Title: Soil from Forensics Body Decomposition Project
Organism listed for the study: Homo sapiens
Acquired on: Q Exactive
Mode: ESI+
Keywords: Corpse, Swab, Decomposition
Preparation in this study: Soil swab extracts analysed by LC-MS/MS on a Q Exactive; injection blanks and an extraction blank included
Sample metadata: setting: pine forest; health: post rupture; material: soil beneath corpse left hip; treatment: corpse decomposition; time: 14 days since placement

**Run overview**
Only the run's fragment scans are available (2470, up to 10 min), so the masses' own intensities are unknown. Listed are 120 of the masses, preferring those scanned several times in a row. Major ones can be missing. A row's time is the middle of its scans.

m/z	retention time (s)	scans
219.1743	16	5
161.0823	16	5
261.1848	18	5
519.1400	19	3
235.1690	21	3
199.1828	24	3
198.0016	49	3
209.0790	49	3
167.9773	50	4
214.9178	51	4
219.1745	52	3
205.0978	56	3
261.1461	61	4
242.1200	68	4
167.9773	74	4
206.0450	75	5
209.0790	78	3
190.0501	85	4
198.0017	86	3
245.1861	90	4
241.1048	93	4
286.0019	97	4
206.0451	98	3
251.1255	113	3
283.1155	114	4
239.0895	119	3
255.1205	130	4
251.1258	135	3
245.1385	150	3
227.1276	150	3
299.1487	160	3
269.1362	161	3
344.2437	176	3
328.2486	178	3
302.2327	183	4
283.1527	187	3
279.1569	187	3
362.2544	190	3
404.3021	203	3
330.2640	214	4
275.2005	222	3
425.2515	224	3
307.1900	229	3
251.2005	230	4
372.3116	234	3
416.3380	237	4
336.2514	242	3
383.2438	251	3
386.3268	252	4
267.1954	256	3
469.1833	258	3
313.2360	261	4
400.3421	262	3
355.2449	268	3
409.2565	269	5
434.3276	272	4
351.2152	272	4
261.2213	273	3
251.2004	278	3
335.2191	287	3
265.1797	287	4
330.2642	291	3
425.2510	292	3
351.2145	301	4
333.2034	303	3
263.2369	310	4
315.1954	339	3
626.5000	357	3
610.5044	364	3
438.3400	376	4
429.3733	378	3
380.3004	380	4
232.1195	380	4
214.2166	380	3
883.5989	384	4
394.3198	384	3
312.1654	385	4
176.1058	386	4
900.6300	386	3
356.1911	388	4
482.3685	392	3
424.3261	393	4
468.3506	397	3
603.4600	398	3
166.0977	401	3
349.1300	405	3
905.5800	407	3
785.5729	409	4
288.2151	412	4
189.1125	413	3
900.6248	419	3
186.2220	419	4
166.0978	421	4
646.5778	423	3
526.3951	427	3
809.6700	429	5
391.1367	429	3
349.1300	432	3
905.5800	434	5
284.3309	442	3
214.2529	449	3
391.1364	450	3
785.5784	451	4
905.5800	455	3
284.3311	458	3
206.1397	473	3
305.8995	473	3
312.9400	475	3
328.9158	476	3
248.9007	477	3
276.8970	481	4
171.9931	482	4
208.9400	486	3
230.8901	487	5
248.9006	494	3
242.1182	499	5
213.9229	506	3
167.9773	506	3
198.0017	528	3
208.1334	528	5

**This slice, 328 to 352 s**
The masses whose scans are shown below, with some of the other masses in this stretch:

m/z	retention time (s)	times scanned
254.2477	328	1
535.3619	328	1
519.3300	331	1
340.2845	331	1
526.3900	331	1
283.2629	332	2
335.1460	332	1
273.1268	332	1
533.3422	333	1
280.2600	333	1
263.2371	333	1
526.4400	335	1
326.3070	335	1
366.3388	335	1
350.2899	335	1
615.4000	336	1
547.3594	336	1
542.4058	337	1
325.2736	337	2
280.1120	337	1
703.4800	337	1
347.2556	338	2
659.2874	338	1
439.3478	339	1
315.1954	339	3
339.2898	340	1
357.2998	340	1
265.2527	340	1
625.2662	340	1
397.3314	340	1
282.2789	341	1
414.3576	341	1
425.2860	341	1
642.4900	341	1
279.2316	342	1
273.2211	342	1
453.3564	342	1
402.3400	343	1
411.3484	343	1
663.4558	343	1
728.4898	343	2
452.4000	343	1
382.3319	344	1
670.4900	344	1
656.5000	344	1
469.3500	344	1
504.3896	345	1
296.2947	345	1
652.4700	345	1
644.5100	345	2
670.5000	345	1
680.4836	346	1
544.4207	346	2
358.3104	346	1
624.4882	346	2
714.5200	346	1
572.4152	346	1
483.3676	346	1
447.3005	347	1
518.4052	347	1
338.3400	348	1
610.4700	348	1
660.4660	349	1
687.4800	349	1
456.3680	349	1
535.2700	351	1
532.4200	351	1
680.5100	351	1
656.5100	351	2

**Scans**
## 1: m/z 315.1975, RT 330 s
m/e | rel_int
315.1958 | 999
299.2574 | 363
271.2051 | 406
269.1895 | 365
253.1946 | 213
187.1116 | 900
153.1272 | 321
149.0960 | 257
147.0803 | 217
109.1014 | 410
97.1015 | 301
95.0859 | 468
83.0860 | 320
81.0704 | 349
Tentative composition C20H27O3+. A better scan would help confirm this.
Peak assignments: 315.1958 C20H27O3+ precursor; 271.2051 C19H27O+ (CO2 lost); 269.1895 C19H25O+ (CH2O2 lost); 253.1946 C19H25+ (CH2O3 lost); 187.1116 C13H15O+; 153.1272 C10H17O+; 149.0960 C10H13O+; 147.0803 C10H11O+; 109.1014 C8H13+; 97.1015 C7H13+; 95.0859 C7H11+; 83.0860 C6H11+; 81.0704 C6H9+
Candidates for C20H26O3 [M+H]+, with the chance of each: 20% CC(C)c1ccc2c(c1)C(=O)CC1C(C)(C(=O)O)CCCC21C; 3% CC(C)c1ccc2c(c1)C(=O)CC1C(C)(OC=O)CCCC21C; 3% C=C(CO)c1ccc2c(c1)CCC1C(C)(C(=O)O)CCCC21C; 74% other

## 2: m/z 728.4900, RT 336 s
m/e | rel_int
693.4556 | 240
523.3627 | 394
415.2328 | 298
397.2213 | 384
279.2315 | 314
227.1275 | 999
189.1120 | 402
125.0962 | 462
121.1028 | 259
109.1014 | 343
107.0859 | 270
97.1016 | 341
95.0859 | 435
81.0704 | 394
Tentative composition C39H70NO11+.
Peak assignments: 693.4556 C39H65O10+ (H2O + NH3 lost); 523.3627 C30H51O7+; 415.2328 C21H35O8+; 397.2213 C21H33O7+; 279.2315 C18H31O2+; 227.1275 C12H19O4+; 189.1120 C9H17O4+; 125.0962 C8H13O+; 109.1014 C8H13+; 107.0859 C8H11+; 97.1016 C7H13+; 95.0859 C7H11+; 81.0704 C6H9+

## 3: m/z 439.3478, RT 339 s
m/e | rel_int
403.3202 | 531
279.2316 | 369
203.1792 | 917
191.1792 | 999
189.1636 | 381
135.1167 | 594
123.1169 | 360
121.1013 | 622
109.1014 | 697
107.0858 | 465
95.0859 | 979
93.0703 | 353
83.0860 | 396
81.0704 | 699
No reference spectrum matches. No formula scored well. By mass alone: 123.1169 C9H15+, 109.1014 C8H13+, 107.0858 C8H11+, 95.0859 C7H11+, 93.0703 C7H9+, 83.0860 C6H11+, 81.0704 C6H9+.

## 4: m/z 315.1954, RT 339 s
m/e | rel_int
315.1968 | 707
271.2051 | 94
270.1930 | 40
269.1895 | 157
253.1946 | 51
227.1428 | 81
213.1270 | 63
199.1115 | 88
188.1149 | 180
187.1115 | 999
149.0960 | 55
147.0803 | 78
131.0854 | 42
[M+H]+ of C20H26O3. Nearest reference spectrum 1,4a-dimethyl-9-oxo-7-propan-2-yl-3,4,10,10a-tetrahydro-2H-phenanthrene-1-carboxylic acid, CC(C)c1ccc2c(c1)C(=O)CC1C(C)(C(=O)O)CCCC21C; the fit is partial, so an isomer is as likely. Class: Lipids and lipid-like molecules / Prenol lipids.
Peak assignments: 315.1968 C20H27O3+ precursor; 271.2051 C19H27O+ (CO2 lost); 269.1895 C19H25O+ (CH2O2 lost); 253.1946 C19H25+ (CH2O3 lost); 227.1428 C16H19O+ (C4H8O2 lost); 213.1270 C15H17O+; 199.1115 C14H15O+; 187.1115 C13H15O+; 147.0803 C10H11O+; 131.0854 C10H11+

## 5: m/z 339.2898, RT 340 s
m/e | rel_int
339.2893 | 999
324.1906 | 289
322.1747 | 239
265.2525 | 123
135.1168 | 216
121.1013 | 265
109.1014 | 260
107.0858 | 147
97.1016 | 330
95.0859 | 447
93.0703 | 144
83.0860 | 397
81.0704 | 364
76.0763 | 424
C21H39O3+; most likely C21H40O4 as [M+H-H2O]+. No structure assigned. Likely class: Glycerolipids.
Peak assignments: 339.2893 C21H39O3+ precursor; 265.2525 C18H33O+ (C3H6O2 lost); 109.1014 C8H13+; 107.0858 C8H11+; 97.1016 C7H13+; 95.0859 C7H11+; 93.0703 C7H9+; 83.0860 C6H11+; 81.0704 C6H9+

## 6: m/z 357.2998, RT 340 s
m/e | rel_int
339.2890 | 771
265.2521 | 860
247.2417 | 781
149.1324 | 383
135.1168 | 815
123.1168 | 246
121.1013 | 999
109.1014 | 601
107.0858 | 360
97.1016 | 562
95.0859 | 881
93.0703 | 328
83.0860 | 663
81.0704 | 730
Elutes with scan 5, and together they fit one molecule, C21H40O4, as [M+H-H2O]+ there and [M+H]+ here. Lipid MG 18:1 (C21H40O4, [M+H]+), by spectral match. The chain is known only by its carbons and double bonds. Class: monoacylglycerol.
Peak assignments: 339.2890 C21H39O3+ (H2O lost); 265.2521 C18H33O+ (C3H8O3 lost); 247.2417 C18H31+; 149.1324 C11H17+; 123.1168 C9H15+; 109.1014 C8H13+; 107.0858 C8H11+; 97.1016 C7H13+; 95.0859 C7H11+; 93.0703 C7H9+; 83.0860 C6H11+; 81.0704 C6H9+

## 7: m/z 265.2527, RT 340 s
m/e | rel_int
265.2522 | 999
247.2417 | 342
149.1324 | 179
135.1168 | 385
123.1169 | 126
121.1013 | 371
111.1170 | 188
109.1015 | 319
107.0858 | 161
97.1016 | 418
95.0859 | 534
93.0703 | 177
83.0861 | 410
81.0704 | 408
Composition C18H33O+; not identified further. Likely class: Fatty Acyls.
Peak assignments: 265.2522 C18H33O+ precursor; 247.2417 C18H31+ (H2O lost); 149.1324 C11H17+; 123.1169 C9H15+; 111.1170 C8H15+; 109.1015 C8H13+; 107.0858 C8H11+; 97.1016 C7H13+; 95.0859 C7H11+; 93.0703 C7H9+; 83.0861 C6H11+; 81.0704 C6H9+

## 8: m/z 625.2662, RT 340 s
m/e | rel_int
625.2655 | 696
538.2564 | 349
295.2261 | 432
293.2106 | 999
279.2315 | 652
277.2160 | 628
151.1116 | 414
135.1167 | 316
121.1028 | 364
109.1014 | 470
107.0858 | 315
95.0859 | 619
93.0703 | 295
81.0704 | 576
Tentative composition C35H37N4O7+. A better scan would help confirm this.
Peak assignments: 625.2655 C35H37N4O7+ precursor; 151.1116 C10H15O+; 109.1014 C8H13+; 107.0858 C8H11+; 95.0859 C7H11+; 93.0703 C7H9+; 81.0704 C6H9+

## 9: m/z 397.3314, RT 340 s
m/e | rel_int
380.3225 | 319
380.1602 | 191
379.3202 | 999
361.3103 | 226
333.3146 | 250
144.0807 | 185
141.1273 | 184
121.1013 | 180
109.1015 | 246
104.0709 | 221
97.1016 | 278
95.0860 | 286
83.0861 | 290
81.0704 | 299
C24H45O4+; most likely C24H44O4 as [M+H]+. No structure assigned.
Peak assignments: 379.3202 C24H43O3+ (H2O lost); 361.3103 C24H41O2+ (2 H2O lost); 333.3146 C23H41O+ (CH2O2 + H2O lost); 141.1273 C9H17O+; 109.1015 C8H13+; 97.1016 C7H13+; 95.0860 C7H11+; 83.0861 C6H11+; 81.0704 C6H9+

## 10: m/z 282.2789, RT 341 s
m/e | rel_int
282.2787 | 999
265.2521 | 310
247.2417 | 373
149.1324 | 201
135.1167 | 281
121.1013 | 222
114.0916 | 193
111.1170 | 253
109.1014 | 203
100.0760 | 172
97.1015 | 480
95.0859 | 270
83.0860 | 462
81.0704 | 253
A weak lead: FA 18:1 amide, C18H35NO, [M+H]+.
Peak assignments: 282.2787 C18H36NO+ precursor; 265.2521 C18H33O+ (NH3 lost); 247.2417 C18H31+ (H2O + NH3 lost); 149.1324 C11H17+; 114.0916 C6H12NO+; 111.1170 C8H15+; 109.1014 C8H13+; 100.0760 C5H10NO+; 97.1015 C7H13+; 95.0859 C7H11+; 83.0860 C6H11+; 81.0704 C6H9+

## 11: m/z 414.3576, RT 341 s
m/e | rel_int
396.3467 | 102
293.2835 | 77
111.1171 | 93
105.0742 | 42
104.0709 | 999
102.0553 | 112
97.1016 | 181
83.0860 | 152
Composition C24H48NO4+; not identified further. Likely class: Carboxylic acids and derivatives.
Peak assignments: 396.3467 C24H46NO3+ (H2O lost); 293.2835 C20H37O+; 111.1171 C8H15+; 104.0709 C4H10NO2+; 102.0553 C4H8NO2+; 97.1016 C7H13+; 83.0860 C6H11+

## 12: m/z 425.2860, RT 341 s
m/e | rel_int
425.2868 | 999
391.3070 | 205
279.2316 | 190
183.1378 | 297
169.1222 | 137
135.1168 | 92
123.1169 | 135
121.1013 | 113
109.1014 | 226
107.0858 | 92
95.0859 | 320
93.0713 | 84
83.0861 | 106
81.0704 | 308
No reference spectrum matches. No formula scored well. By mass alone: 123.1169 C9H15+, 109.1014 C8H13+, 107.0858 C8H11+, 95.0859 C7H11+, 83.0861 C6H11+, 81.0704 C6H9+.

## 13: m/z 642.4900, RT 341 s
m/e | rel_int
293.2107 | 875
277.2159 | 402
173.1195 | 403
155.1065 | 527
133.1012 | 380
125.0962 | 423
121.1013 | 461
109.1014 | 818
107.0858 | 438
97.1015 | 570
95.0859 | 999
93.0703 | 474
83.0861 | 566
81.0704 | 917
Tentative composition C36H68NO8+.
Peak assignments: 293.2107 C18H29O3+; 277.2159 C18H29O2+; 173.1195 C12H15N+•; 155.1065 C9H15O2+; 125.0962 C8H13O+; 109.1014 C8H13+; 107.0858 C8H11+; 97.1015 C7H13+; 95.0859 C7H11+; 93.0703 C7H9+; 83.0861 C6H11+; 81.0704 C6H9+

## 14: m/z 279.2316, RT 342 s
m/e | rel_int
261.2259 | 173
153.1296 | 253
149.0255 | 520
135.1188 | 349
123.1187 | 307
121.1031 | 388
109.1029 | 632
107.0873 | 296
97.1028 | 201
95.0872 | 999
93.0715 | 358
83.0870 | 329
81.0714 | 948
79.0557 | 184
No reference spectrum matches. No formula scored well.

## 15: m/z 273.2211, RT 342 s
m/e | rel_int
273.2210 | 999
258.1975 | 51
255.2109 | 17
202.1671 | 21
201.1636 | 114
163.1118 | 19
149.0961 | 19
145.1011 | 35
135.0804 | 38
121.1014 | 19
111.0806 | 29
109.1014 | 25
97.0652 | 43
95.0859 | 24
C19H29O+; most likely C19H28O as [M+H]+. No structure assigned.
Peak assignments: 273.2210 C19H29O+ precursor; 258.1975 C18H26O+•; 255.2109 C19H27+ (H2O lost); 201.1636 C15H21+ (C4H8O lost); 163.1118 C11H15O+; 149.0961 C10H13O+; 145.1011 C11H13+; 135.0804 C9H11O+; 111.0806 C7H11O+; 109.1014 C8H13+; 97.0652 C6H9O+; 95.0859 C7H11+

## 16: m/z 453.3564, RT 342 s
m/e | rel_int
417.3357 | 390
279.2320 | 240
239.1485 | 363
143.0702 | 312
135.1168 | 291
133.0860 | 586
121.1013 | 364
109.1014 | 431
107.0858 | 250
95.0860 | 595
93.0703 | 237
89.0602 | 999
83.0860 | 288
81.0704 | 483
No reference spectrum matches. No formula scored well. Precursor loses 2 H2O to 417.3357. By mass alone: 109.1014 C8H13+, 107.0858 C8H11+, 95.0860 C7H11+, 93.0703 C7H9+, 89.0602 C4H9O2+, 83.0860 C6H11+, 81.0704 C6H9+. Commonly read as 89.0602 (polyethylene glycol unit), though other structures fit.

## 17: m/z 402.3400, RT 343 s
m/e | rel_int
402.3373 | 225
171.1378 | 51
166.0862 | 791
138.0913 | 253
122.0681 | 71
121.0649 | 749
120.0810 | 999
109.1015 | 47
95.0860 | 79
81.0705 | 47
A weak lead: FA 18:1 amide of tyramine, C26H43NO2, [M+H]+.
Peak assignments: 402.3373 C26H44NO2+ precursor; 171.1378 C10H19O2+; 166.0862 C9H12NO2+; 138.0913 C8H12NO+; 121.0649 C8H9O+; 120.0810 C8H10N+; 109.1015 C8H13+; 95.0860 C7H11+; 81.0705 C6H9+

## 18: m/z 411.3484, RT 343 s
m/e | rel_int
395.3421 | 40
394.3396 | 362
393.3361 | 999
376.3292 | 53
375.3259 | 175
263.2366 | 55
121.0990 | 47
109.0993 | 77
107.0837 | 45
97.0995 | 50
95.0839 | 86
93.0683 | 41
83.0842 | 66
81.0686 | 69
Tentative composition C25H47O4+.
Peak assignments: 393.3361 C25H45O3+ (H2O lost); 375.3259 C25H43O2+ (2 H2O lost); 263.2366 C18H31O+

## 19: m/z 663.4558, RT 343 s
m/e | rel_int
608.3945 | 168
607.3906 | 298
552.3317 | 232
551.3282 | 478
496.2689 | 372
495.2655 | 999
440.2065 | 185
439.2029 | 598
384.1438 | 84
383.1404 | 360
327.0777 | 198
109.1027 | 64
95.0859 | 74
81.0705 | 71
[M+H]+, C42H63O4P, CC(C)(C)c1ccc(OP(=O)(Oc2ccc(C(C)(C)C)cc2C(C)(C)C)Oc2ccc(C(C)(C)C)cc2C(C)(C)C)c(C(C)(C)C)c1, Tris(2,4-di-tert-butylphenyl)phosphate [level 2]. Compound class: Organic acids and derivatives / Organic phosphoric acids and derivatives.
Peak assignments: 607.3906 C38H56O4P+ (C4H8 lost); 551.3282 C34H48O4P+; 495.2655 C30H40O4P+; 439.2029 C26H32O4P+; 383.1404 C22H24O4P+; 327.0777 C18H16O4P+

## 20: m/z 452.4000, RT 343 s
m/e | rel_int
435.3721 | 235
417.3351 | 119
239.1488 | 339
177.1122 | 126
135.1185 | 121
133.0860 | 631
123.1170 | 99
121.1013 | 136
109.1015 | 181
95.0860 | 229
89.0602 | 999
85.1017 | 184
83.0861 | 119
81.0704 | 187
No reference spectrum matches. No formula scored well. By mass alone: 123.1170 C9H15+, 109.1015 C8H13+, 95.0860 C7H11+, 89.0602 C4H9O2+, 85.1017 C6H13+, 83.0861 C6H11+, 81.0704 C6H9+. Commonly read as 89.0602 (polyethylene glycol unit), though other structures fit.

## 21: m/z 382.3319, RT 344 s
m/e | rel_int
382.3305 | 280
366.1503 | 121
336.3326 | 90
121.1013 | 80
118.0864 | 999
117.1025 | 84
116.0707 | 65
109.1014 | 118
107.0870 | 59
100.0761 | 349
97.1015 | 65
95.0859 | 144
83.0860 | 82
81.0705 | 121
C23H44NO3+; most likely C23H43NO3 as [M+H]+. No structure assigned. Likely class: Carboxylic acids and derivatives.
Peak assignments: 382.3305 C23H44NO3+ precursor; 118.0864 C5H12NO2+; 116.0707 C5H10NO2+; 109.1014 C8H13+; 100.0761 C5H10NO+; 97.1015 C7H13+; 95.0859 C7H11+; 83.0860 C6H11+; 81.0705 C6H9+

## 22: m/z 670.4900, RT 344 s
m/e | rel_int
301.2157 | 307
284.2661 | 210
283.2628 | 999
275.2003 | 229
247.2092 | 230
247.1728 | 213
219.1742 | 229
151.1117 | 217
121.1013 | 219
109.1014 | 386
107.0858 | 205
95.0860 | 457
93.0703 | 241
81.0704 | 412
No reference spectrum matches. No formula scored well. By mass alone: 109.1014 C8H13+, 107.0858 C8H11+, 95.0860 C7H11+, 93.0703 C7H9+, 81.0704 C6H9+.

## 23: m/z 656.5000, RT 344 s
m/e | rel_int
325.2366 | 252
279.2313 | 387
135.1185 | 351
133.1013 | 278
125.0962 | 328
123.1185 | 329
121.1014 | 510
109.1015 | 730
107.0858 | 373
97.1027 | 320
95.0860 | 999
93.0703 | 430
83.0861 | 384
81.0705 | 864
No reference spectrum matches. Formula candidates: C39H66N3O5+ 0.10. By mass alone: 109.1015 C8H13+, 107.0858 C8H11+, 95.0860 C7H11+, 93.0703 C7H9+, 83.0861 C6H11+, 81.0705 C6H9+.

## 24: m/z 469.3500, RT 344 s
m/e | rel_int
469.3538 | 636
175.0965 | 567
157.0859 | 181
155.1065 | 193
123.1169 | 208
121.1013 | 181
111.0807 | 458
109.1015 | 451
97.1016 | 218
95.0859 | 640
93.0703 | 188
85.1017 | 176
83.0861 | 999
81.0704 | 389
Tentative composition C27H49O6+.
Peak assignments: 469.3538 C27H49O6+ precursor; 175.0965 C8H15O4+; 157.0859 C8H13O3+; 155.1065 C9H15O2+; 123.1169 C9H15+; 111.0807 C7H11O+; 109.1015 C8H13+; 97.1016 C7H13+; 95.0859 C7H11+; 93.0703 C7H9+; 85.1017 C6H13+; 83.0861 C6H11+; 81.0704 C6H9+

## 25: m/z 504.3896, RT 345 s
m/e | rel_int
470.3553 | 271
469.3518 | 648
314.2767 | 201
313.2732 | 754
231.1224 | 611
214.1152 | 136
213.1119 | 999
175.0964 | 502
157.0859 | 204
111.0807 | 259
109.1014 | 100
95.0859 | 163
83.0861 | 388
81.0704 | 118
C27H54NO7+; most likely C27H50O7 as [M+NH4]+. No structure assigned. Likely class: Glycerolipids.
Peak assignments: 469.3518 C27H49O6+ (H2O + NH3 lost); 313.2732 C19H37O3+; 231.1224 C11H19O5+; 213.1119 C11H17O4+; 175.0964 C8H15O4+; 157.0859 C8H13O3+; 111.0807 C7H11O+; 109.1014 C8H13+; 95.0859 C7H11+; 83.0861 C6H11+; 81.0704 C6H9+

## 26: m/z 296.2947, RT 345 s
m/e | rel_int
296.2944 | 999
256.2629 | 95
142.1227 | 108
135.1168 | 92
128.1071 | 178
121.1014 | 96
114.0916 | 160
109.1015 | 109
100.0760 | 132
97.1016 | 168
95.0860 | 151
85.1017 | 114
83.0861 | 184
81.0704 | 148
C19H38NO+; most likely C19H37NO as [M+H]+. No structure assigned.
Peak assignments: 296.2944 C19H38NO+ precursor; 256.2629 C16H34NO+ (C3H4 lost); 142.1227 C8H16NO+; 128.1071 C7H14NO+; 114.0916 C6H12NO+; 109.1015 C8H13+; 100.0760 C5H10NO+; 97.1016 C7H13+; 95.0860 C7H11+; 85.1017 C6H13+; 83.0861 C6H11+; 81.0704 C6H9+

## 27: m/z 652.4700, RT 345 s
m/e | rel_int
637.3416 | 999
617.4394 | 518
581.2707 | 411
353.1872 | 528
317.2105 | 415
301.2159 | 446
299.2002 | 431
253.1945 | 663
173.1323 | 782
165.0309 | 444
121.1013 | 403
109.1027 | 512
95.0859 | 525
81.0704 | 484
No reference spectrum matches. No formula scored well. By mass alone: 173.1323 C13H17+, 95.0859 C7H11+, 81.0704 C6H9+.

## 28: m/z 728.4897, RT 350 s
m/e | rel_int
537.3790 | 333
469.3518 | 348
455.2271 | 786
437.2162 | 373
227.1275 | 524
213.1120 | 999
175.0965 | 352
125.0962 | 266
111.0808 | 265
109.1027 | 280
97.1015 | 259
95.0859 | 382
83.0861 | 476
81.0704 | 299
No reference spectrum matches. No formula scored well. By mass alone: 97.1015 C7H13+, 95.0859 C7H11+, 83.0861 C6H11+, 81.0704 C6H9+.

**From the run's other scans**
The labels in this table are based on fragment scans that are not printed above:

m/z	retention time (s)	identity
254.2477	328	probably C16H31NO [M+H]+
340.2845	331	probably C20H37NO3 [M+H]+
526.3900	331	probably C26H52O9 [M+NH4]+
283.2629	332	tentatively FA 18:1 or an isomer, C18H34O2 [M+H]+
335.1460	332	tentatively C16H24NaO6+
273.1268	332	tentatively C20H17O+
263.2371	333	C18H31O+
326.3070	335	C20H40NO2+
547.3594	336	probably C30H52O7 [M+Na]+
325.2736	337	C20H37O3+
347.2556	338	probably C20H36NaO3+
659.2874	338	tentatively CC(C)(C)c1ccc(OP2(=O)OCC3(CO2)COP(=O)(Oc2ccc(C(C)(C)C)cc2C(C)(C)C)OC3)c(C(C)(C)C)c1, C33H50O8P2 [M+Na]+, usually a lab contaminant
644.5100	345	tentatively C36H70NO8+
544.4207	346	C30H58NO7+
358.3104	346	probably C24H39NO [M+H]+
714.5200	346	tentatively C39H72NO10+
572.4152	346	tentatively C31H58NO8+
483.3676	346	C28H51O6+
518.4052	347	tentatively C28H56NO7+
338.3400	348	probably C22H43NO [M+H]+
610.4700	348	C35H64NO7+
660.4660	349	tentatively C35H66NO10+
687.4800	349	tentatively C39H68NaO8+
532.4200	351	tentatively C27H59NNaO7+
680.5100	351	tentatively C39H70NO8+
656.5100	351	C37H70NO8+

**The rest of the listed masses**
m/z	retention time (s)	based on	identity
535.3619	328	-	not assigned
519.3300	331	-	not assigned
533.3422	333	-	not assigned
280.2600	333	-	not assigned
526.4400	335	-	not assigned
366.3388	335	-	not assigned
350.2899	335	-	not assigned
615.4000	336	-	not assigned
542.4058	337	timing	probably [M+NH4]+ of the molecule that gives 547.3594 (C30H52O7)
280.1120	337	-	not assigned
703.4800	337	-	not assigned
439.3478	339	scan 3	not assigned
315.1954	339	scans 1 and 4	tentatively 1,4a-dimethyl-9-oxo-7-propan-2-yl-3,4,10,10a-tetrahydro-2H-phenanthrene-1-carboxylic acid or an isomer, C20H26O3 [M+H]+
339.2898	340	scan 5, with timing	probably [M+H-H2O]+ of the molecule that gives 357.2998 (putatively MG 18:1)
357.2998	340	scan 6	putatively MG 18:1, C21H40O4 [M+H]+
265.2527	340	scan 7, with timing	probably [M+H-NH3]+ of the molecule that gives 282.2789 (tentatively FA 18:1 amide), usually a lab contaminant
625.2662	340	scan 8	tentatively C35H37N4O7+
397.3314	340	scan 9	probably C24H44O4 [M+H]+
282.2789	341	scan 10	tentatively FA 18:1 amide, C18H35NO [M+H]+, usually a lab contaminant
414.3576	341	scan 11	C24H48NO4+
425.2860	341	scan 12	not assigned
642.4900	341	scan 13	tentatively C36H68NO8+
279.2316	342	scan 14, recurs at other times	not assigned (perhaps background, or a peak's tail)
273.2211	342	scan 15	probably C19H28O [M+H]+
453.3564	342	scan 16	not assigned
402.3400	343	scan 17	tentatively FA 18:1 amide of tyramine, C26H43NO2 [M+H]+
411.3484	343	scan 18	tentatively C25H47O4+
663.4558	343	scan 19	putatively Tris(2,4-di-tert-butylphenyl)phosphate, C42H63O4P [M+H]+, usually a lab contaminant
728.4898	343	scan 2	tentatively C39H70NO11+
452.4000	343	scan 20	not assigned
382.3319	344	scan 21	probably C23H43NO3 [M+H]+
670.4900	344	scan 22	not assigned
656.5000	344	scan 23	not assigned
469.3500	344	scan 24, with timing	probably [M+H-H2O]+ of the molecule that gives 504.3896 (C27H50O7)
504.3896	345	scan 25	probably C27H50O7 [M+NH4]+
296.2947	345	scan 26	probably C19H37NO [M+H]+
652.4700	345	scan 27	not assigned
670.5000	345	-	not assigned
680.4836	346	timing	probably [M+NH4]+ of the molecule that gives 663.4558 (putatively Tris(2,4-di-tert-butylphenyl)phosphate), usually a lab contaminant
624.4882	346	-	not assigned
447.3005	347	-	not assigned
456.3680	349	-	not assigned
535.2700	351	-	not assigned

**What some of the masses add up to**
- At 336 s, 2 masses probably come from one molecule, C30H52O7: 547.3594 [M+Na]+ and 542.4058 [M+NH4]+.
- At 340 s, 2 masses probably come from one molecule, putatively MG 18:1 (C21H40O4): 357.2998 [M+H]+ and 339.2898 [M+H-H2O]+.
- At 341 s, 2 masses probably come from one molecule, tentatively FA 18:1 amide (C18H35NO), usually a lab contaminant: 282.2789 [M+H]+ and 265.2527 [M+H-NH3]+.
- At 343 s, 2 masses probably come from one molecule, putatively Tris(2,4-di-tert-butylphenyl)phosphate (C42H63O4P), usually a lab contaminant: 663.4558 [M+H]+ and 680.4836 [M+NH4]+.
- At 345 s, 2 masses probably come from one molecule, C27H50O7: 504.3896 [M+NH4]+ and 469.3500 [M+H-H2O]+.